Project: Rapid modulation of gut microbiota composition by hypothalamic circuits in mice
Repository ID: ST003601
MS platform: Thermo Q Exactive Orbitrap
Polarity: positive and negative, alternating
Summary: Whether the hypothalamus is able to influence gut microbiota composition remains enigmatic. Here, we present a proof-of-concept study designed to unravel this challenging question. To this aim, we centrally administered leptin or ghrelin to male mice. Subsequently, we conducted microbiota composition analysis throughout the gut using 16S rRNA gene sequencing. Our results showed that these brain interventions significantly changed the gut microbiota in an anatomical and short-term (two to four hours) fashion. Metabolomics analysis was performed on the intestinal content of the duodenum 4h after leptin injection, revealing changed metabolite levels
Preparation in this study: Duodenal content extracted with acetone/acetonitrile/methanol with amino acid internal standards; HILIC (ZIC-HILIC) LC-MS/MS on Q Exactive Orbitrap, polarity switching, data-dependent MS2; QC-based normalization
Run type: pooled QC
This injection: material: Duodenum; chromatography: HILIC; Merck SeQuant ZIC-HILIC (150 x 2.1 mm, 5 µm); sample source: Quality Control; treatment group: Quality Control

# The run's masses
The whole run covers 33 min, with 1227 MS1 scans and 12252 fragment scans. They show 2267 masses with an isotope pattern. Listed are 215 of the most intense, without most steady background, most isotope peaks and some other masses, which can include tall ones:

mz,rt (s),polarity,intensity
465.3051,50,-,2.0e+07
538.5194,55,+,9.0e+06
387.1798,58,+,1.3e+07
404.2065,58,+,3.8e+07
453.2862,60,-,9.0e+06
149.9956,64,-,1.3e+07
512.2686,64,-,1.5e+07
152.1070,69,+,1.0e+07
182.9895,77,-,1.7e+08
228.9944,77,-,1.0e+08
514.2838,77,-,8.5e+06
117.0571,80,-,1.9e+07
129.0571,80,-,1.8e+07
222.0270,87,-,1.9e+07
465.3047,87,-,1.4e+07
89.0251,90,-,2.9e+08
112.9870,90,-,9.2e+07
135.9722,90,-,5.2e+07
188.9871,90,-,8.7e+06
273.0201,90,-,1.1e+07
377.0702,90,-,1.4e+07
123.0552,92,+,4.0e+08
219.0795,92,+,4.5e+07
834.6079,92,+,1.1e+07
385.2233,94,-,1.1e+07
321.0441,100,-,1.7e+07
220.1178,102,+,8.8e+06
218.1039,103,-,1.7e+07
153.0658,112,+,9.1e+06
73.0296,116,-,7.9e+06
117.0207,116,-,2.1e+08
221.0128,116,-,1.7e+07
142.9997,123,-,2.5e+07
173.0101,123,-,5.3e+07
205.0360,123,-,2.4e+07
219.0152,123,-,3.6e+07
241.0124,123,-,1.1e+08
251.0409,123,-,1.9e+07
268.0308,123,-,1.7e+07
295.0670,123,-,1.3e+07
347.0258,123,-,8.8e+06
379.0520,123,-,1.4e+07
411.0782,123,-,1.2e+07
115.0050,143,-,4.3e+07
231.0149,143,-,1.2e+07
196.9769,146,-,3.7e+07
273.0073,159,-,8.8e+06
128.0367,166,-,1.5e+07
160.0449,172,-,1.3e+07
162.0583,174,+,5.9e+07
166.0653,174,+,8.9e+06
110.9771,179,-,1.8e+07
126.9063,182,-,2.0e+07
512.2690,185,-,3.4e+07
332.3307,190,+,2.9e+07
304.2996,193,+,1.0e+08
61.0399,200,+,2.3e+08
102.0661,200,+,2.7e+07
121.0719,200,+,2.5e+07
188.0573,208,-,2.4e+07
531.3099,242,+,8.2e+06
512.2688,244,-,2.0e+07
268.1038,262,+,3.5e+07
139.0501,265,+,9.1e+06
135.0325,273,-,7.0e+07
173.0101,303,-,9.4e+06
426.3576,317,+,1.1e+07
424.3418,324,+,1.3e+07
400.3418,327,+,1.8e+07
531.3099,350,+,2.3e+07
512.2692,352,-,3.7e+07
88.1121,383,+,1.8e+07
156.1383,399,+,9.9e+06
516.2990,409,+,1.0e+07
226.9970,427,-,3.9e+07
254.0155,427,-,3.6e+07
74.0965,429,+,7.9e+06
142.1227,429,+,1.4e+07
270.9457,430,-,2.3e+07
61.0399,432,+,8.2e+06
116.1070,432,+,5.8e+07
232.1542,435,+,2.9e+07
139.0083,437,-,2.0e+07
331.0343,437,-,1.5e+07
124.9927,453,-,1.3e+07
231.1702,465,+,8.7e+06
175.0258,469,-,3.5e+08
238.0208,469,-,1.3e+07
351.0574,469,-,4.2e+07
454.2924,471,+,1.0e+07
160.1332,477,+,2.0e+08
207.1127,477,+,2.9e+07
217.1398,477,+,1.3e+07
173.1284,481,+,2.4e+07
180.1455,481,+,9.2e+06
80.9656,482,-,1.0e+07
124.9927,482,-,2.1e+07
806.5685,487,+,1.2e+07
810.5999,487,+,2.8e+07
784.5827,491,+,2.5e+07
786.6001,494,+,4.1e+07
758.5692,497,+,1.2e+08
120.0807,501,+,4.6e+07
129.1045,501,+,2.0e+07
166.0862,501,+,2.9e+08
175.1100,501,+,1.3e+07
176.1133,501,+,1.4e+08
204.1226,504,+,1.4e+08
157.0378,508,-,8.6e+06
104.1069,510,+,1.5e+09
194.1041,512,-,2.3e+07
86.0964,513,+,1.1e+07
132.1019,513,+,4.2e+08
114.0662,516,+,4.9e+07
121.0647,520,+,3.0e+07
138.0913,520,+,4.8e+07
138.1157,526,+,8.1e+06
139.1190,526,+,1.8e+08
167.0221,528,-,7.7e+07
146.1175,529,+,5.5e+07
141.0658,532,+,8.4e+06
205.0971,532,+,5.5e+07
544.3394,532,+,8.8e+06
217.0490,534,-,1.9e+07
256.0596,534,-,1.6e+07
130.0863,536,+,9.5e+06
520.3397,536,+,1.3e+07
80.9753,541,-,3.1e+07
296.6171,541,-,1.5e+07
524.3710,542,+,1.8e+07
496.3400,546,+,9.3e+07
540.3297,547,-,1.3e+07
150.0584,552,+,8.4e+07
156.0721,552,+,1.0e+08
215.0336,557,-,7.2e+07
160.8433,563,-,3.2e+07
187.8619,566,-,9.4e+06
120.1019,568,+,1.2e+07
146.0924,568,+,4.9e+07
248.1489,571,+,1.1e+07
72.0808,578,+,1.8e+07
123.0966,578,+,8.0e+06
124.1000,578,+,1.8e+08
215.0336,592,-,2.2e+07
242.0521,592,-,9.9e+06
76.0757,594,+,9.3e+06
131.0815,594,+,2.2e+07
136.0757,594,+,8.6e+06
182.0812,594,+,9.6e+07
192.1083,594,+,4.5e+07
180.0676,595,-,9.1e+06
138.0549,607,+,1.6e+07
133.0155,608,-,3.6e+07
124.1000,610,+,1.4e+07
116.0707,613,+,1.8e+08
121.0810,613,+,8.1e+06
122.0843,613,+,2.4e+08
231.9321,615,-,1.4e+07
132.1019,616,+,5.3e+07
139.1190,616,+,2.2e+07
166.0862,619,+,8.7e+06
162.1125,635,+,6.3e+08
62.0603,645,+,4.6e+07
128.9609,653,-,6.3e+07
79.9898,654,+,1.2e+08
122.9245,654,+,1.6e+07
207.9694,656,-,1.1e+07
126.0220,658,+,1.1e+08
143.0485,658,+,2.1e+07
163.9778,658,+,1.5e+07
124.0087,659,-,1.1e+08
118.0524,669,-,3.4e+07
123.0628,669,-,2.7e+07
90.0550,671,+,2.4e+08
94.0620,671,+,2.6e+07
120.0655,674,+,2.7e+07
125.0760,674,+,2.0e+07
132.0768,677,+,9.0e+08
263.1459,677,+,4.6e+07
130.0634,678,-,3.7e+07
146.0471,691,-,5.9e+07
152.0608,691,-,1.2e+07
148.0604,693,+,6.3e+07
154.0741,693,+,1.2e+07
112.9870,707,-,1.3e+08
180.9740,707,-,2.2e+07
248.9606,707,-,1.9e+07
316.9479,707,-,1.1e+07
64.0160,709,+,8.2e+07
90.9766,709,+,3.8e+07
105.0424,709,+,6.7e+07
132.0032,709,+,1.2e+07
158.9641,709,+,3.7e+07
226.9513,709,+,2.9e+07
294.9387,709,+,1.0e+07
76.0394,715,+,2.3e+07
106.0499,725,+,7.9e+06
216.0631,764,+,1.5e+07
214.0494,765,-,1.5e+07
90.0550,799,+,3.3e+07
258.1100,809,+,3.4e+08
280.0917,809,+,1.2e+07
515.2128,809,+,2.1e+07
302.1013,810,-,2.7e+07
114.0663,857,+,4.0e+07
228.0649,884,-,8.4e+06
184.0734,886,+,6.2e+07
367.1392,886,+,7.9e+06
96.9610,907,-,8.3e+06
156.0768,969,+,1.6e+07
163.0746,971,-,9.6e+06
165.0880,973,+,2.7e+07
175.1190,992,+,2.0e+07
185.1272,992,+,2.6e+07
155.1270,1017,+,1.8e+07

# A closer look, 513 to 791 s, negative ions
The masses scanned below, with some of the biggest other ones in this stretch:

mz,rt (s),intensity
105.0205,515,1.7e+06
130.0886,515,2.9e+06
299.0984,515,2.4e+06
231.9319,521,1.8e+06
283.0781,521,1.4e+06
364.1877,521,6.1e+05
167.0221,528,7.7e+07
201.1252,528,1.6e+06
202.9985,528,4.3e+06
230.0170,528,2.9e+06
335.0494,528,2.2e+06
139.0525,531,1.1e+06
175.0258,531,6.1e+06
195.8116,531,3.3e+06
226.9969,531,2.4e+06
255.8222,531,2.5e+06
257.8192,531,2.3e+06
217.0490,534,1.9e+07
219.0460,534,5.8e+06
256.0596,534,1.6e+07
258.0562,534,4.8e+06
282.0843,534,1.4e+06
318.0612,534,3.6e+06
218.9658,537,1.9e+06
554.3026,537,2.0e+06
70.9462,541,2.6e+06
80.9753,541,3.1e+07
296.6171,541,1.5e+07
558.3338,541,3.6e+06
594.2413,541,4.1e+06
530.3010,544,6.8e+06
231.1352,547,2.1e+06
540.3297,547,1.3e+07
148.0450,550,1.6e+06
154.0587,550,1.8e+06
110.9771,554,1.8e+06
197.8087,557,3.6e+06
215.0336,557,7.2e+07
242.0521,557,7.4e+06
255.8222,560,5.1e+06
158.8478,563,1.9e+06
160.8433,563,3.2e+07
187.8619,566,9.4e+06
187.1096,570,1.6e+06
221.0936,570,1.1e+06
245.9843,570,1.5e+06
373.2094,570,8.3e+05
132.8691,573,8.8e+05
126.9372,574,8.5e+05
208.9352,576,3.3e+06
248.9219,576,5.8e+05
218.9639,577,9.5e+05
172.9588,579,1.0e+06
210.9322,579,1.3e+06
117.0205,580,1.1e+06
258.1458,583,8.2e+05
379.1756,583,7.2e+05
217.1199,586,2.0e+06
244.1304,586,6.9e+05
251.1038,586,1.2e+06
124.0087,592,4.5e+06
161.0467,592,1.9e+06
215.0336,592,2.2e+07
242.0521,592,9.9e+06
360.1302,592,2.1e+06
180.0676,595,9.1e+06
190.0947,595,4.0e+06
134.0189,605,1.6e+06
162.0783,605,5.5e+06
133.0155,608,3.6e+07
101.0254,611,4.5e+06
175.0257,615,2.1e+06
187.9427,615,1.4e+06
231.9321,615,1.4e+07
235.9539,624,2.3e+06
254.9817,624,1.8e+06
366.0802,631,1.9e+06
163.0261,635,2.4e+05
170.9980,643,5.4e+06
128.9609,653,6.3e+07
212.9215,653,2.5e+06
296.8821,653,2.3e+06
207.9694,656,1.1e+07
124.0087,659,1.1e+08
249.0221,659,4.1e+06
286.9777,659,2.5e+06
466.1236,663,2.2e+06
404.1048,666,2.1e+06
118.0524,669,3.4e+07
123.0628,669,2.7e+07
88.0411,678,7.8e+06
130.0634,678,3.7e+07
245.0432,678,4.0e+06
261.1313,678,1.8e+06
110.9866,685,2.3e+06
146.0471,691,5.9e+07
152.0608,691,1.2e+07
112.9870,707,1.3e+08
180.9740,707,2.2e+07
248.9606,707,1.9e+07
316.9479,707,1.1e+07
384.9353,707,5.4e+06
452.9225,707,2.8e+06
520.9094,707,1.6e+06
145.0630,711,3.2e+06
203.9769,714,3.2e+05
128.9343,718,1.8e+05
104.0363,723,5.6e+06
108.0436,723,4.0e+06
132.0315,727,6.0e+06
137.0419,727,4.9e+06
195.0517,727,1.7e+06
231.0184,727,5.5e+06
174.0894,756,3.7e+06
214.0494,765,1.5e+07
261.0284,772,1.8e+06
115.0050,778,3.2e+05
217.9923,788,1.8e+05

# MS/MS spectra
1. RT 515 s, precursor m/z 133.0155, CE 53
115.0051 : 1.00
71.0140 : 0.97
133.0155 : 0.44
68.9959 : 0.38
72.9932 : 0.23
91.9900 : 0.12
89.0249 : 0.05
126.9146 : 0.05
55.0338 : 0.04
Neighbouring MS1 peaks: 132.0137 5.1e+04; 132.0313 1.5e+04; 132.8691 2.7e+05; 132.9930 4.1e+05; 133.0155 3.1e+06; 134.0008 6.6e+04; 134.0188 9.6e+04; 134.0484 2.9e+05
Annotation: Ion formula probably C5HN4O-. This scan alone may not settle the call. Some main peaks are unassigned, so the spectrum may be mixed.

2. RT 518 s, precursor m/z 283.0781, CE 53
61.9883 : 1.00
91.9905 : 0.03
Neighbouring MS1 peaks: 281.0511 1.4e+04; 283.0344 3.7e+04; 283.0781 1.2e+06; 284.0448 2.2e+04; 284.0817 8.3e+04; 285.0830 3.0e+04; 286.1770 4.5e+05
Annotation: Ion formula probably C8H15N2O9-. This scan alone may not settle the call.

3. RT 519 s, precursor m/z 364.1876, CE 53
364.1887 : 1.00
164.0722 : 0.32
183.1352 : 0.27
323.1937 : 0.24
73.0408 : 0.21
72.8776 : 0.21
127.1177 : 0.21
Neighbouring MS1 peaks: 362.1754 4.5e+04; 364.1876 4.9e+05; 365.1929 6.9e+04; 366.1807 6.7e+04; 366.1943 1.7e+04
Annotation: Ion formula C18H26N3O5-; adduct and structure open. This scan alone may not settle the call.

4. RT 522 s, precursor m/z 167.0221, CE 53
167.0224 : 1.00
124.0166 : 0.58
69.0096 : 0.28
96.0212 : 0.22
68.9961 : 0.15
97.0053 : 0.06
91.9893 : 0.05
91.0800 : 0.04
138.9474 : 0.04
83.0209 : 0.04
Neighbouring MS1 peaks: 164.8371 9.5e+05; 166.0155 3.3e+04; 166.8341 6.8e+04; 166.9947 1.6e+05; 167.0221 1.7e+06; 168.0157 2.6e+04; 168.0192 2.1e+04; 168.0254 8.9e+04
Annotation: Precursor loses HNCO to 124.0166. Formula: undetermined. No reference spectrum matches.

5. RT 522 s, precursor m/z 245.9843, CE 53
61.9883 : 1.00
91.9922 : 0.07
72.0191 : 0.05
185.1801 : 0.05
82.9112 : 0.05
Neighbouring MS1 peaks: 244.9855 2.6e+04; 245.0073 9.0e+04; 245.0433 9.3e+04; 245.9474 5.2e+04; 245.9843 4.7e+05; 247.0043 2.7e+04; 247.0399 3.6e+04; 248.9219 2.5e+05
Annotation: Formula candidates: C4H9NO7PS- 0.33. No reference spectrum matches.

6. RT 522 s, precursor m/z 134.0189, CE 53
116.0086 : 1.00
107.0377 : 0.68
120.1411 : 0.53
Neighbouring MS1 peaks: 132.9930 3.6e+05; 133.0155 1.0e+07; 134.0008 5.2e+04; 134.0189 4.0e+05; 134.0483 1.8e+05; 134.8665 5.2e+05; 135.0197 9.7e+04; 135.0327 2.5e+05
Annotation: Ion formula probably C5HN4O-. The selected precursor is its M+1 isotope peak.

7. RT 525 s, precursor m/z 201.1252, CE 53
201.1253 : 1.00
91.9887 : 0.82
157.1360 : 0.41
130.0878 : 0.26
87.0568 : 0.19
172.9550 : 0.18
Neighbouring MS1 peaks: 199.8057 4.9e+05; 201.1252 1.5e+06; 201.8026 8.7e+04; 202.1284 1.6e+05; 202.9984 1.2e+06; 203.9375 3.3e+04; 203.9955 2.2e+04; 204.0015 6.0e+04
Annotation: Precursor loses CO2 to 157.1360. Ion formula probably C9H17N2O3-. This scan alone may not settle the call.

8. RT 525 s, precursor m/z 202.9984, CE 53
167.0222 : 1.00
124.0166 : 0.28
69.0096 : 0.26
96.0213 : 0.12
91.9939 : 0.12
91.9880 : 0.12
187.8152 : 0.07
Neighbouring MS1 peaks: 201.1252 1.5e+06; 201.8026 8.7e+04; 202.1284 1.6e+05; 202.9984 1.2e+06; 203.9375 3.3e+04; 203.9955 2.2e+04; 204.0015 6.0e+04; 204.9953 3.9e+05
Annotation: Precursor loses HCl to 167.0222. Tentatively Uric acid, O=c1[nH]c(=O)c2[nH]c(O)nc2[nH]1 (C5H4N4O3, [M+Cl]-). Another ion of the same compound would help confirm this.

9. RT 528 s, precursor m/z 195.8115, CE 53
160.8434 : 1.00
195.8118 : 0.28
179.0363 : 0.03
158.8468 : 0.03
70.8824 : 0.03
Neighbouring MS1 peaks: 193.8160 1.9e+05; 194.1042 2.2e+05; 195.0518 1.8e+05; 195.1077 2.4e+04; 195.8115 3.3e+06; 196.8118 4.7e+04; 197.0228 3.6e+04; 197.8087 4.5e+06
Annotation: Reads as inorganic or metal-containing ion.

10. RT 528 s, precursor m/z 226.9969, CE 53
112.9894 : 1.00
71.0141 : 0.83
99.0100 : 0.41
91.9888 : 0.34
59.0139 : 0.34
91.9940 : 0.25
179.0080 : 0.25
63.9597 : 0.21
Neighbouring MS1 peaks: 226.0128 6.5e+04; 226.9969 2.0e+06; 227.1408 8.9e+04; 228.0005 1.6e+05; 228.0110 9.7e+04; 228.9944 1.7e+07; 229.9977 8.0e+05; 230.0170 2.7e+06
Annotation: Formula: undetermined. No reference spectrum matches.

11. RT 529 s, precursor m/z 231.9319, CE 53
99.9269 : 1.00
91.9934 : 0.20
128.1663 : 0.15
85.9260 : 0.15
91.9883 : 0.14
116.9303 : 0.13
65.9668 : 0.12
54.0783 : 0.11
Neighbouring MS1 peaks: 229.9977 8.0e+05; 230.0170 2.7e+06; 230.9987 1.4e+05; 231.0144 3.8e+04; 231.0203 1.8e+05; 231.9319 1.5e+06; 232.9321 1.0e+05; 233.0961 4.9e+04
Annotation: Reads as inorganic or metal-containing ion. This scan alone may not settle the call.

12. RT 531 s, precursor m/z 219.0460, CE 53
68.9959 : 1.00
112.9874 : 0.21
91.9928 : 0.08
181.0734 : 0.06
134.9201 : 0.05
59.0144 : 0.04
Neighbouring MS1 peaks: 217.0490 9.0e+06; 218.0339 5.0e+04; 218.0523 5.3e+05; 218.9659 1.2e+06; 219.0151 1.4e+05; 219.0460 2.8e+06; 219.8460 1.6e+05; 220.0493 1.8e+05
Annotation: Ion formula probably C6H14ClO6-. The selected precursor is its M+2 isotope peak.

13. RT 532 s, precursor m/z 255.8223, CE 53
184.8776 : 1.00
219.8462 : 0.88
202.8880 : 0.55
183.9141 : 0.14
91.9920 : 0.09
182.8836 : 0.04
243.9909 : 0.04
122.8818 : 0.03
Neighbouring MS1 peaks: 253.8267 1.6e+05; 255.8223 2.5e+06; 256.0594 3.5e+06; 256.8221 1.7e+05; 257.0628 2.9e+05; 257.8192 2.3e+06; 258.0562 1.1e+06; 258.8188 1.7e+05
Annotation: Reads as inorganic or metal-containing ion. The spectrum may be mixed.

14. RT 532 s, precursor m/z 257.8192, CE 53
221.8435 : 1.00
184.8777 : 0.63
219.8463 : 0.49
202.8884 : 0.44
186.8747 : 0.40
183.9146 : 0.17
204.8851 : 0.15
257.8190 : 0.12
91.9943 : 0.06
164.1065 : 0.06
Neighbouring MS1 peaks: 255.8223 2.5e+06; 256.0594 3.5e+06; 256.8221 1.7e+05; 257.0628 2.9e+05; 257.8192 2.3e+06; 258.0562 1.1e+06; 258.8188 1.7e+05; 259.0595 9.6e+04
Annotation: Reads as inorganic or metal-containing ion.

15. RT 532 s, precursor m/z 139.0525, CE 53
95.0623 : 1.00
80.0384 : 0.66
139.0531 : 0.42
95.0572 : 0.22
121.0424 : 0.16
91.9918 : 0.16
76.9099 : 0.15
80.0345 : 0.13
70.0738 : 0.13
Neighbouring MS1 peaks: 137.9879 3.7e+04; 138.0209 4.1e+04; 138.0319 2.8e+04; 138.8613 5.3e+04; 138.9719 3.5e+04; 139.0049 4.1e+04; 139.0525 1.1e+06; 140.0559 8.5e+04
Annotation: Precursor loses H2O to 121.0424, CO2 to 95.0623. Formula: undetermined. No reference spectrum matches.

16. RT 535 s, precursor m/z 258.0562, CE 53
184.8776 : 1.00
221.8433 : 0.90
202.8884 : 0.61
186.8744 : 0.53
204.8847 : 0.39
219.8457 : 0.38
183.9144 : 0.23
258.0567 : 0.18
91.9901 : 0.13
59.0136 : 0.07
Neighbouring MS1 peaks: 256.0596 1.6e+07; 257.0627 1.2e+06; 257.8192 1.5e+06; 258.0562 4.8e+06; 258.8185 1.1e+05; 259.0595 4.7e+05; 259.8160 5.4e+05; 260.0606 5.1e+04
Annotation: Reads as inorganic or metal-containing ion.

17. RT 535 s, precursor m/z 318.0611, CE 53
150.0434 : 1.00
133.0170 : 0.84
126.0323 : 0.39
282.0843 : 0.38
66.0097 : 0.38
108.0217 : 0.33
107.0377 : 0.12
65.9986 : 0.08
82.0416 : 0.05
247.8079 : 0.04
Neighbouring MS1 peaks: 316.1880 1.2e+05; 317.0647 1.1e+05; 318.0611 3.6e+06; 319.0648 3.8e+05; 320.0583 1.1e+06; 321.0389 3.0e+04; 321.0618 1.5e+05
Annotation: Precursor loses HCl to 282.0843. Likely Guanosine, Nc1nc2c(ncn2C2OC(CO)C(O)C2O)c(=O)[nH]1 (C10H13N5O5, [M+Cl]-).
Candidates for C10H13N5O5 [M+Cl]-, with the chance of each: Guanosine, Nc1nc2c(ncn2C2OC(CO)C(O)C2O)c(=O)[nH]1, p=0.84; 7-beta-Ribofuranosylguanine, Nc1nc2ncn(C3OC(CO)C(O)C3O)c2c(=O)[nH]1, p=0.03; none of these, p=0.13

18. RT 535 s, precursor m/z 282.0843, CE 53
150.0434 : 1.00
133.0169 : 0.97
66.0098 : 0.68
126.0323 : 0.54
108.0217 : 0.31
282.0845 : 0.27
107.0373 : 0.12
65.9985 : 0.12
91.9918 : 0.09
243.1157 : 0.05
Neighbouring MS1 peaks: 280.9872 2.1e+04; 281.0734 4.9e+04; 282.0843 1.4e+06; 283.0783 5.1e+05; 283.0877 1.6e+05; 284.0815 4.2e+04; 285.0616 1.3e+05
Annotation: Elutes with scan 17, and the two masses fit one molecule, C10H13N5O5, as [M+Cl]- there and [M-H]- here. Neutral formula C10H13N5O5 ([M-H]-); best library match Guanosine, SMILES Nc1nc(=O)c2ncn(C3OC(CO)C(O)C3O)c2[nH]1.

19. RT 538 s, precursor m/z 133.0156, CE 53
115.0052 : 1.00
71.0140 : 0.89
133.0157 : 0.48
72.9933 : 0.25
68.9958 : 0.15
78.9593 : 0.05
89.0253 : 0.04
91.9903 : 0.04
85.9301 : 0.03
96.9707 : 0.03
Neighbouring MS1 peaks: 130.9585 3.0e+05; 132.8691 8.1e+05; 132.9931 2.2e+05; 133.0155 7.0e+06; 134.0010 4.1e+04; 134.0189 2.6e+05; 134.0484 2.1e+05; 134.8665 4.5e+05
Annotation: Ion formula probably C5HN4O-. This scan alone may not settle the call.

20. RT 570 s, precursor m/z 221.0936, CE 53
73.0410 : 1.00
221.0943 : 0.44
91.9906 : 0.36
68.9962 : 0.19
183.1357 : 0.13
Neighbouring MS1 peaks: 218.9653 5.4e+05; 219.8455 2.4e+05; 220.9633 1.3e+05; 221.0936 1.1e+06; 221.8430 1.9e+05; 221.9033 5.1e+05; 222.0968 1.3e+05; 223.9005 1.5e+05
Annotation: Likely Glycyl-phenylalanine, NCC(=O)NC(Cc1ccccc1)C(=O)O or a close isomer (C11H14N2O3, [M-H]-).

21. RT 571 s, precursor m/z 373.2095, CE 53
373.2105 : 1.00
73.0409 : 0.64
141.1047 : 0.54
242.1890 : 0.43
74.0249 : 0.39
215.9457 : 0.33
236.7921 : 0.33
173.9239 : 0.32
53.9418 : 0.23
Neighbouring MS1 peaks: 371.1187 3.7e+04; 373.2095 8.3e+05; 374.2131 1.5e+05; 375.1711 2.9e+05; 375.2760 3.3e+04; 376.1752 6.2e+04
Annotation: Ion formula C16H29N4O6-; adduct and structure open. This scan alone may not settle the call.

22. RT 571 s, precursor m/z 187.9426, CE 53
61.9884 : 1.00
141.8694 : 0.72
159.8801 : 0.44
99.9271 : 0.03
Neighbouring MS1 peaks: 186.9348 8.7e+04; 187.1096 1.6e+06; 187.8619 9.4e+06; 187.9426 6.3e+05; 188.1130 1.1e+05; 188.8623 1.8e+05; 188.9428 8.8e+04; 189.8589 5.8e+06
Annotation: Reads as inorganic or metal-containing ion. This scan alone may not settle the call. The spectrum may be mixed.

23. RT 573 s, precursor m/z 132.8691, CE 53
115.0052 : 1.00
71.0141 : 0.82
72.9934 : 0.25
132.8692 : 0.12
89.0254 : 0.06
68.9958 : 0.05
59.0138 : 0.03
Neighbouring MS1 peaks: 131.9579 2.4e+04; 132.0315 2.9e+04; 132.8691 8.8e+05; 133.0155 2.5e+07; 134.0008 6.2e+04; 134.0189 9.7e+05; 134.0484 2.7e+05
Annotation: Formula: undetermined. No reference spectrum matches. The spectrum may be mixed.

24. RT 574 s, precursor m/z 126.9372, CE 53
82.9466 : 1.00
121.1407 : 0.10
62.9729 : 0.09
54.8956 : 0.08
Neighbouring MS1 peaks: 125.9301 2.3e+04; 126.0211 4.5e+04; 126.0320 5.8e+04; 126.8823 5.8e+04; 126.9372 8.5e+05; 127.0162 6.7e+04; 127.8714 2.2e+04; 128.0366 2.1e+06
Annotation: Reads as inorganic or metal-containing ion.

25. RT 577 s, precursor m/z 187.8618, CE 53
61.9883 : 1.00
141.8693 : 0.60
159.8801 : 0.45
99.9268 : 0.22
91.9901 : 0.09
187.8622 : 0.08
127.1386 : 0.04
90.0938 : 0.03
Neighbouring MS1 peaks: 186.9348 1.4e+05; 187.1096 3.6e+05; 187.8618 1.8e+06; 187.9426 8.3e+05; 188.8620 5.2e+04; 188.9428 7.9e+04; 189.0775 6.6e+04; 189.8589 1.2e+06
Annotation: Reads as inorganic or metal-containing ion.

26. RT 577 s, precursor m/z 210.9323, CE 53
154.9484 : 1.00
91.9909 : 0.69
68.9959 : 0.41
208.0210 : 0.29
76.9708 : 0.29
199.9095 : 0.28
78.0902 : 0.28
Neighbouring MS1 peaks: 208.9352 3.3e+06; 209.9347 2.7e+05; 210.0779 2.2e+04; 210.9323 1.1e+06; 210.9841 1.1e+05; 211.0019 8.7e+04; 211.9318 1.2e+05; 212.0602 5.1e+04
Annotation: Reads as inorganic or metal-containing ion. This scan alone may not settle the call.

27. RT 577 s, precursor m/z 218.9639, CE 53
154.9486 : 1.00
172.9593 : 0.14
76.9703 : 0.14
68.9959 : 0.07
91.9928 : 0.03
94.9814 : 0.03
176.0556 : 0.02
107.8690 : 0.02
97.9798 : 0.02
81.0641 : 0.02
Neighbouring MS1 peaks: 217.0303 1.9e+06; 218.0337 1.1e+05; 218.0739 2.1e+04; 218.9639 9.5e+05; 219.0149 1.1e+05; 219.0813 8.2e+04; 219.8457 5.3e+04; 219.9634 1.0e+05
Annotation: Precursor loses CH2O2 to 172.9593, CH2O2 + H2O to 154.9486. Ion formula probably C3H7O7S2-.

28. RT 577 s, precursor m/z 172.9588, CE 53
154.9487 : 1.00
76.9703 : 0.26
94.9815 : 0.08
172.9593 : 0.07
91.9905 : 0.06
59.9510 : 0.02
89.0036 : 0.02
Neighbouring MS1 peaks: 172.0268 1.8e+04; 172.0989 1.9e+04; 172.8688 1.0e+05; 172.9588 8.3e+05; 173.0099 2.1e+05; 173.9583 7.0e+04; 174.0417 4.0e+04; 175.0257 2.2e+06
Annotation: Reads as inorganic or metal-containing ion.

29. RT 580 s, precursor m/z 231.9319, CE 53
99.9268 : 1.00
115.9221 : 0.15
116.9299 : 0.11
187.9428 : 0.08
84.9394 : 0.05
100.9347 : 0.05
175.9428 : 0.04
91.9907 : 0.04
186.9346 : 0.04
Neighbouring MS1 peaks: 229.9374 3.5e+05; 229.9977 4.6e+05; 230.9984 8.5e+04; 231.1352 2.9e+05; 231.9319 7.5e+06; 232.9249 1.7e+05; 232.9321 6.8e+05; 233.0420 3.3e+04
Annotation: Reads as inorganic or metal-containing ion.

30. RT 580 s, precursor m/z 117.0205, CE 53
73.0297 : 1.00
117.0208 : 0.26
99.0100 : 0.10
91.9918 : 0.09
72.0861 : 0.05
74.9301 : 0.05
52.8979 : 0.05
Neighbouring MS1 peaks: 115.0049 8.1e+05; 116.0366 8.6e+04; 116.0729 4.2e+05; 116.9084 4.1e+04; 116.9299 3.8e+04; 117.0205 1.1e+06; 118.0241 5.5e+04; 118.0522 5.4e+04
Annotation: Ion formula probably C5HN4-. Another ion of the same compound would help confirm this.

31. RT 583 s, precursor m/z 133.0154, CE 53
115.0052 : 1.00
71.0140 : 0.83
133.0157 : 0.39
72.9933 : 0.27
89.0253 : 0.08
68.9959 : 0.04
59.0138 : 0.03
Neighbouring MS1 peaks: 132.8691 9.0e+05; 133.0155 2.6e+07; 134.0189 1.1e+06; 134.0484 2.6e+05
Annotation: Ion formula probably C5HN4O-. This scan alone may not settle the call.

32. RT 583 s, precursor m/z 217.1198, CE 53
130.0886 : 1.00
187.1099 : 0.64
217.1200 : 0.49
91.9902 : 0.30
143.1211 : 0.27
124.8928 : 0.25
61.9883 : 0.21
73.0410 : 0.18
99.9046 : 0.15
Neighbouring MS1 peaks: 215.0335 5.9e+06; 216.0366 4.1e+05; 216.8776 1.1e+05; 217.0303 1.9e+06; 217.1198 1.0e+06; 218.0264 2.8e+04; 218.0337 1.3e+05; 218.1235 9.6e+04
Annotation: Precursor loses CH2O to 187.1099. Ion formula probably C9H17N2O4-. This scan alone may not settle the call. The spectrum may be mixed.

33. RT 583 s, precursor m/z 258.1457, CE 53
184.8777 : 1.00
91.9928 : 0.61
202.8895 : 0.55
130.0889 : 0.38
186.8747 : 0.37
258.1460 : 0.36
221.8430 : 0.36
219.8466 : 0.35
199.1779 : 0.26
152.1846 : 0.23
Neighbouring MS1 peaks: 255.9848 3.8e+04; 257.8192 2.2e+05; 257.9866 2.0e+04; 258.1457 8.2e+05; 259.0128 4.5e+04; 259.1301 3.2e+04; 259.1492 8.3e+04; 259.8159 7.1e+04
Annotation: Reads as inorganic or metal-containing ion.

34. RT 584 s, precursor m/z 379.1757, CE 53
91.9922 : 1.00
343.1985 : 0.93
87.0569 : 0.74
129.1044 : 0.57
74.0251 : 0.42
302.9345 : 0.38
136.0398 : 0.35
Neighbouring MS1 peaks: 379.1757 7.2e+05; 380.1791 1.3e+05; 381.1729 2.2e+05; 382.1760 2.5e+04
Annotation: Precursor loses HCl to 343.1985. Likely formula C15H28N4O5 ([M+Cl]-, ion C15H28ClN4O5-). Another ion of the same compound would help confirm this.

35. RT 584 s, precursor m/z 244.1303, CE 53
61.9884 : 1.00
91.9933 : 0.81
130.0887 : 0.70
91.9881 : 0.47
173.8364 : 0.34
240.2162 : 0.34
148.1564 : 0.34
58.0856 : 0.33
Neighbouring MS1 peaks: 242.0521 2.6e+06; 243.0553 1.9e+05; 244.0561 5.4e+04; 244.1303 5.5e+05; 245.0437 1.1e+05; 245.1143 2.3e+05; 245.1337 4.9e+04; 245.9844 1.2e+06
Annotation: Ion formula C10H18N3O4-; adduct and structure open. This scan alone may not settle the call. Some main peaks are unassigned, so the spectrum may be mixed.

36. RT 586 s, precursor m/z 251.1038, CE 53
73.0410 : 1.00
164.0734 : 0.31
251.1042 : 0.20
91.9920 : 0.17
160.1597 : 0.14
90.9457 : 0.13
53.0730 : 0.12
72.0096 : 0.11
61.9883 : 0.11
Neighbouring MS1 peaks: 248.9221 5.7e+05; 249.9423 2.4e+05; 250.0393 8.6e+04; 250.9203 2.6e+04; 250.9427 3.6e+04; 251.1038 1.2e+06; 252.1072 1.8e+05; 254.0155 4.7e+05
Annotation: Ion formula probably C12H15N2O4-. Class: Carboxylic acids and derivatives.

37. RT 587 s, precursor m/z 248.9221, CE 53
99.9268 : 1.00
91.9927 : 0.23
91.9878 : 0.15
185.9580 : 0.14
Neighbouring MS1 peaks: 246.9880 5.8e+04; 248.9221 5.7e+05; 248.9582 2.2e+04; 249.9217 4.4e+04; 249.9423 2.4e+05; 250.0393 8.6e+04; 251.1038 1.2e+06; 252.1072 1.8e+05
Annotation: Reads as inorganic or metal-containing ion.

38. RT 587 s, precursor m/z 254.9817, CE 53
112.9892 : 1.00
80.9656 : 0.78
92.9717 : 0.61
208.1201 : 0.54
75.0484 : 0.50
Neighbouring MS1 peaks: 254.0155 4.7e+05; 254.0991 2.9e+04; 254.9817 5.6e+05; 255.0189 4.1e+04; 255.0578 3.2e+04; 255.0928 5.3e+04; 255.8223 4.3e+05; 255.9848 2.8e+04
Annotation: Ion formula probably C6H7O9S-.

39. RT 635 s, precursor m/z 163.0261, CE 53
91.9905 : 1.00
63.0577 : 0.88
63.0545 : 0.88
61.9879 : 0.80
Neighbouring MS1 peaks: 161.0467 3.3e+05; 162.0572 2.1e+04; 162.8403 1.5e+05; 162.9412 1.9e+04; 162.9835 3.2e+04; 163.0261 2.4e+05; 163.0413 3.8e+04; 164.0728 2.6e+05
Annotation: Ion formula C6H3N4O2-; adduct and structure open.

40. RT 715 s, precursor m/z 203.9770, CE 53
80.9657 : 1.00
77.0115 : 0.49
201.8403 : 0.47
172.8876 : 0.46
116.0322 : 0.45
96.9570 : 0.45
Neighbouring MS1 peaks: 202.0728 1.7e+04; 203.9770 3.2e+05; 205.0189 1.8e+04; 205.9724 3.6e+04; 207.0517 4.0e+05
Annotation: Reads as inorganic or metal-containing ion.

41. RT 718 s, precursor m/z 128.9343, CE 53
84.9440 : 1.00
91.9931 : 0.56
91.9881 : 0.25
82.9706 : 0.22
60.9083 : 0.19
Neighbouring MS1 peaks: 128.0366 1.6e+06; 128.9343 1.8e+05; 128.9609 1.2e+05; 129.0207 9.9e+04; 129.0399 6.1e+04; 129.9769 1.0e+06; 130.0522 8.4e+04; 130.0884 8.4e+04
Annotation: Reads as inorganic or metal-containing ion. The spectrum may be mixed.

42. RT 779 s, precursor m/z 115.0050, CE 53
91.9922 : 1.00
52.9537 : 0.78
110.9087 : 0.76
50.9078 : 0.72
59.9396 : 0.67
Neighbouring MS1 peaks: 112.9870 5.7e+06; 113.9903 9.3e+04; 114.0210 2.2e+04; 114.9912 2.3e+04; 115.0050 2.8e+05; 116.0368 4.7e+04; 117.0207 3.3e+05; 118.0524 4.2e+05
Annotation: Reads as inorganic or metal-containing ion.

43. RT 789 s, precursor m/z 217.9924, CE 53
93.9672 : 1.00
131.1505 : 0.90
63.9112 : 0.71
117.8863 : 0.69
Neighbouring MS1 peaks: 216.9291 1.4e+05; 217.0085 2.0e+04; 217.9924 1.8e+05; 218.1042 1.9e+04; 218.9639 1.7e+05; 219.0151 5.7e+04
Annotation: Reads as inorganic or metal-containing ion.

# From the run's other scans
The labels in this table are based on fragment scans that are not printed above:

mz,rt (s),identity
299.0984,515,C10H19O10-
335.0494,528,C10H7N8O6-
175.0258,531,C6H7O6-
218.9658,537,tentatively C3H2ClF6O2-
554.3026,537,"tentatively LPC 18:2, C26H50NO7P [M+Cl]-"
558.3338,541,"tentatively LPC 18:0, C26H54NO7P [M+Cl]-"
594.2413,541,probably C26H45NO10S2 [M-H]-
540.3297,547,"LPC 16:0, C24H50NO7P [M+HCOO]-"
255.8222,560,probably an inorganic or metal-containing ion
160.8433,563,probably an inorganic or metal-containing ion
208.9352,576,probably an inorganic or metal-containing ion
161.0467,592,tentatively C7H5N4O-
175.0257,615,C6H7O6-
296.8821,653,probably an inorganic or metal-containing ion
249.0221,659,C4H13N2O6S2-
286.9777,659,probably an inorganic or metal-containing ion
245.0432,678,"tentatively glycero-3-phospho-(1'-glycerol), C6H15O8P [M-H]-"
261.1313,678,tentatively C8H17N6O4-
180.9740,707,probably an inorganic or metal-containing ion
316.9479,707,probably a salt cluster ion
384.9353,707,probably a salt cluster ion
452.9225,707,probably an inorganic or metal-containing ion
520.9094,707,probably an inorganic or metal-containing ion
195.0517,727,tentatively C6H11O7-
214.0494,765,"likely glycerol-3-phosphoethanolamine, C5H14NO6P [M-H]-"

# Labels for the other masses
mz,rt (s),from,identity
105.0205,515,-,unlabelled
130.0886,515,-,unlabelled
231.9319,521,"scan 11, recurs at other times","probably an inorganic or metal-containing ion (perhaps background, or a peak's tail)"
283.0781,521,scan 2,tentatively C8H15N2O9-
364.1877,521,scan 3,probably C18H26N3O5-
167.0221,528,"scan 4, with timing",probably [M-H]- of the molecule that gives 202.9985 (tentatively Uric acid)
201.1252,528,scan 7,tentatively C9H17N2O3-
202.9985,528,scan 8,"tentatively Uric acid, C5H4N4O3 [M+Cl]-"
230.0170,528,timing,probably [M+NO3]- of the molecule that gives 202.9985 (tentatively Uric acid)
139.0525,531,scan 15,unlabelled
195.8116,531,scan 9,probably an inorganic or metal-containing ion
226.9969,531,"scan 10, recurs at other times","unlabelled (perhaps background, or a peak's tail)"
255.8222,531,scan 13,probably an inorganic or metal-containing ion
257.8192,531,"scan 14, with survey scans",probably an isotope peak of 255.8222
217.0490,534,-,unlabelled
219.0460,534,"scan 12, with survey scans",probably an isotope peak of 217.0490
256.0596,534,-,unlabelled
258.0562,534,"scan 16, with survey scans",probably an isotope peak of 256.0596
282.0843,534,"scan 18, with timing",probably [M-H]- of the molecule that gives 318.0612 (likely Guanosine)
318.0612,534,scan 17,"likely Guanosine, C10H13N5O5 [M+Cl]-"
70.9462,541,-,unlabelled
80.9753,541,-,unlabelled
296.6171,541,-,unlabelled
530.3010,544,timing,probably [M+Cl]- of the molecule that gives 540.3297 (LPC 16:0)
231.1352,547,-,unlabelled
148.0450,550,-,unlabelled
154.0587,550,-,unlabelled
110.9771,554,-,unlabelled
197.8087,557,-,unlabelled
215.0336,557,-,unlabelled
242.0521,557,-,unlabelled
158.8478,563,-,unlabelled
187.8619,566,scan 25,probably an inorganic or metal-containing ion
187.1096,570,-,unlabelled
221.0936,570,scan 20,"likely Glycyl-phenylalanine or an isomer, C11H14N2O3 [M-H]-"
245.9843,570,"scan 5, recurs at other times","unlabelled (perhaps background, or a peak's tail)"
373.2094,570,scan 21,probably C16H29N4O6-
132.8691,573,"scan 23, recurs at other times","unlabelled (perhaps background, or a peak's tail)"
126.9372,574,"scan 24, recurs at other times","probably an inorganic or metal-containing ion (perhaps background, or a peak's tail)"
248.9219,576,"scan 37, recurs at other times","probably an inorganic or metal-containing ion (perhaps background, or a peak's tail)"
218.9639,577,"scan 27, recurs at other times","tentatively C3H7O7S2- (perhaps background, or a peak's tail)"
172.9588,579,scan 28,probably an inorganic or metal-containing ion
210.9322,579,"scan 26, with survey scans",probably an isotope peak of 208.9352
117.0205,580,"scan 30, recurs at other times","tentatively C5HN4- (perhaps background, or a peak's tail)"
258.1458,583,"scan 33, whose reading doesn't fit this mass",unlabelled
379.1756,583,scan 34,probably C15H28N4O5 [M+Cl]-
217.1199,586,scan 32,tentatively C9H17N2O4- (the spectrum may be mixed)
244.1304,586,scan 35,probably C10H18N3O4- (the spectrum may be mixed)
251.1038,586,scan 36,tentatively C12H15N2O4-
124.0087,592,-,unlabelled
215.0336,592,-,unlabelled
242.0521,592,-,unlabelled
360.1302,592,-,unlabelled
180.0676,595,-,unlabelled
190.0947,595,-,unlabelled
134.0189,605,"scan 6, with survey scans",probably an isotope peak of 133.0155
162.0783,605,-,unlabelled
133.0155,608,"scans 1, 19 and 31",tentatively C5HN4O- (the spectrum may be mixed)
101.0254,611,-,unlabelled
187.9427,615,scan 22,probably an inorganic or metal-containing ion
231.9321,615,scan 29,probably an inorganic or metal-containing ion
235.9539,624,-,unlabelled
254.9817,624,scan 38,tentatively C6H7O9S-
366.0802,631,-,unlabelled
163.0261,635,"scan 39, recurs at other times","probably C6H3N4O2- (perhaps background, or a peak's tail)"
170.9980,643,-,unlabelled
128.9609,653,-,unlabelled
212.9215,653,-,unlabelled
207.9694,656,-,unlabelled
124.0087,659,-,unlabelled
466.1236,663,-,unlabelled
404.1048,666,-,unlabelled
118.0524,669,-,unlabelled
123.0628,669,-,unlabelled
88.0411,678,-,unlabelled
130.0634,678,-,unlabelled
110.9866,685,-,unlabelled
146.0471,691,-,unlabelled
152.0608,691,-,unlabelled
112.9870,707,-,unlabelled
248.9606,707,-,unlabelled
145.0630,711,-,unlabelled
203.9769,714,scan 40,probably an inorganic or metal-containing ion
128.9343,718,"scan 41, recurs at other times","probably an inorganic or metal-containing ion (perhaps background, or a peak's tail)"
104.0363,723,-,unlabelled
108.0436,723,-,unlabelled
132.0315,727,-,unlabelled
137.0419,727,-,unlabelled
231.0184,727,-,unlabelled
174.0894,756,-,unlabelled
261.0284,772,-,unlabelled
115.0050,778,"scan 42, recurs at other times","probably an inorganic or metal-containing ion (perhaps background, or a peak's tail)"
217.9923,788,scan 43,probably an inorganic or metal-containing ion

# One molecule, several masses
- At 528 s, 3 masses probably come from one molecule, tentatively Uric acid (C5H4N4O3): 202.9985 [M+Cl]-, 167.0221 [M-H]- and 230.0170 [M+NO3]-.
- At 534 s, 2 masses probably come from one molecule, likely Guanosine (C10H13N5O5): 318.0612 [M+Cl]- and 282.0843 [M-H]-.
- At 547 s, 2 masses probably come from one molecule, LPC 16:0 (C24H50NO7P): 540.3297 [M+HCOO]- and 530.3010 [M+Cl]-.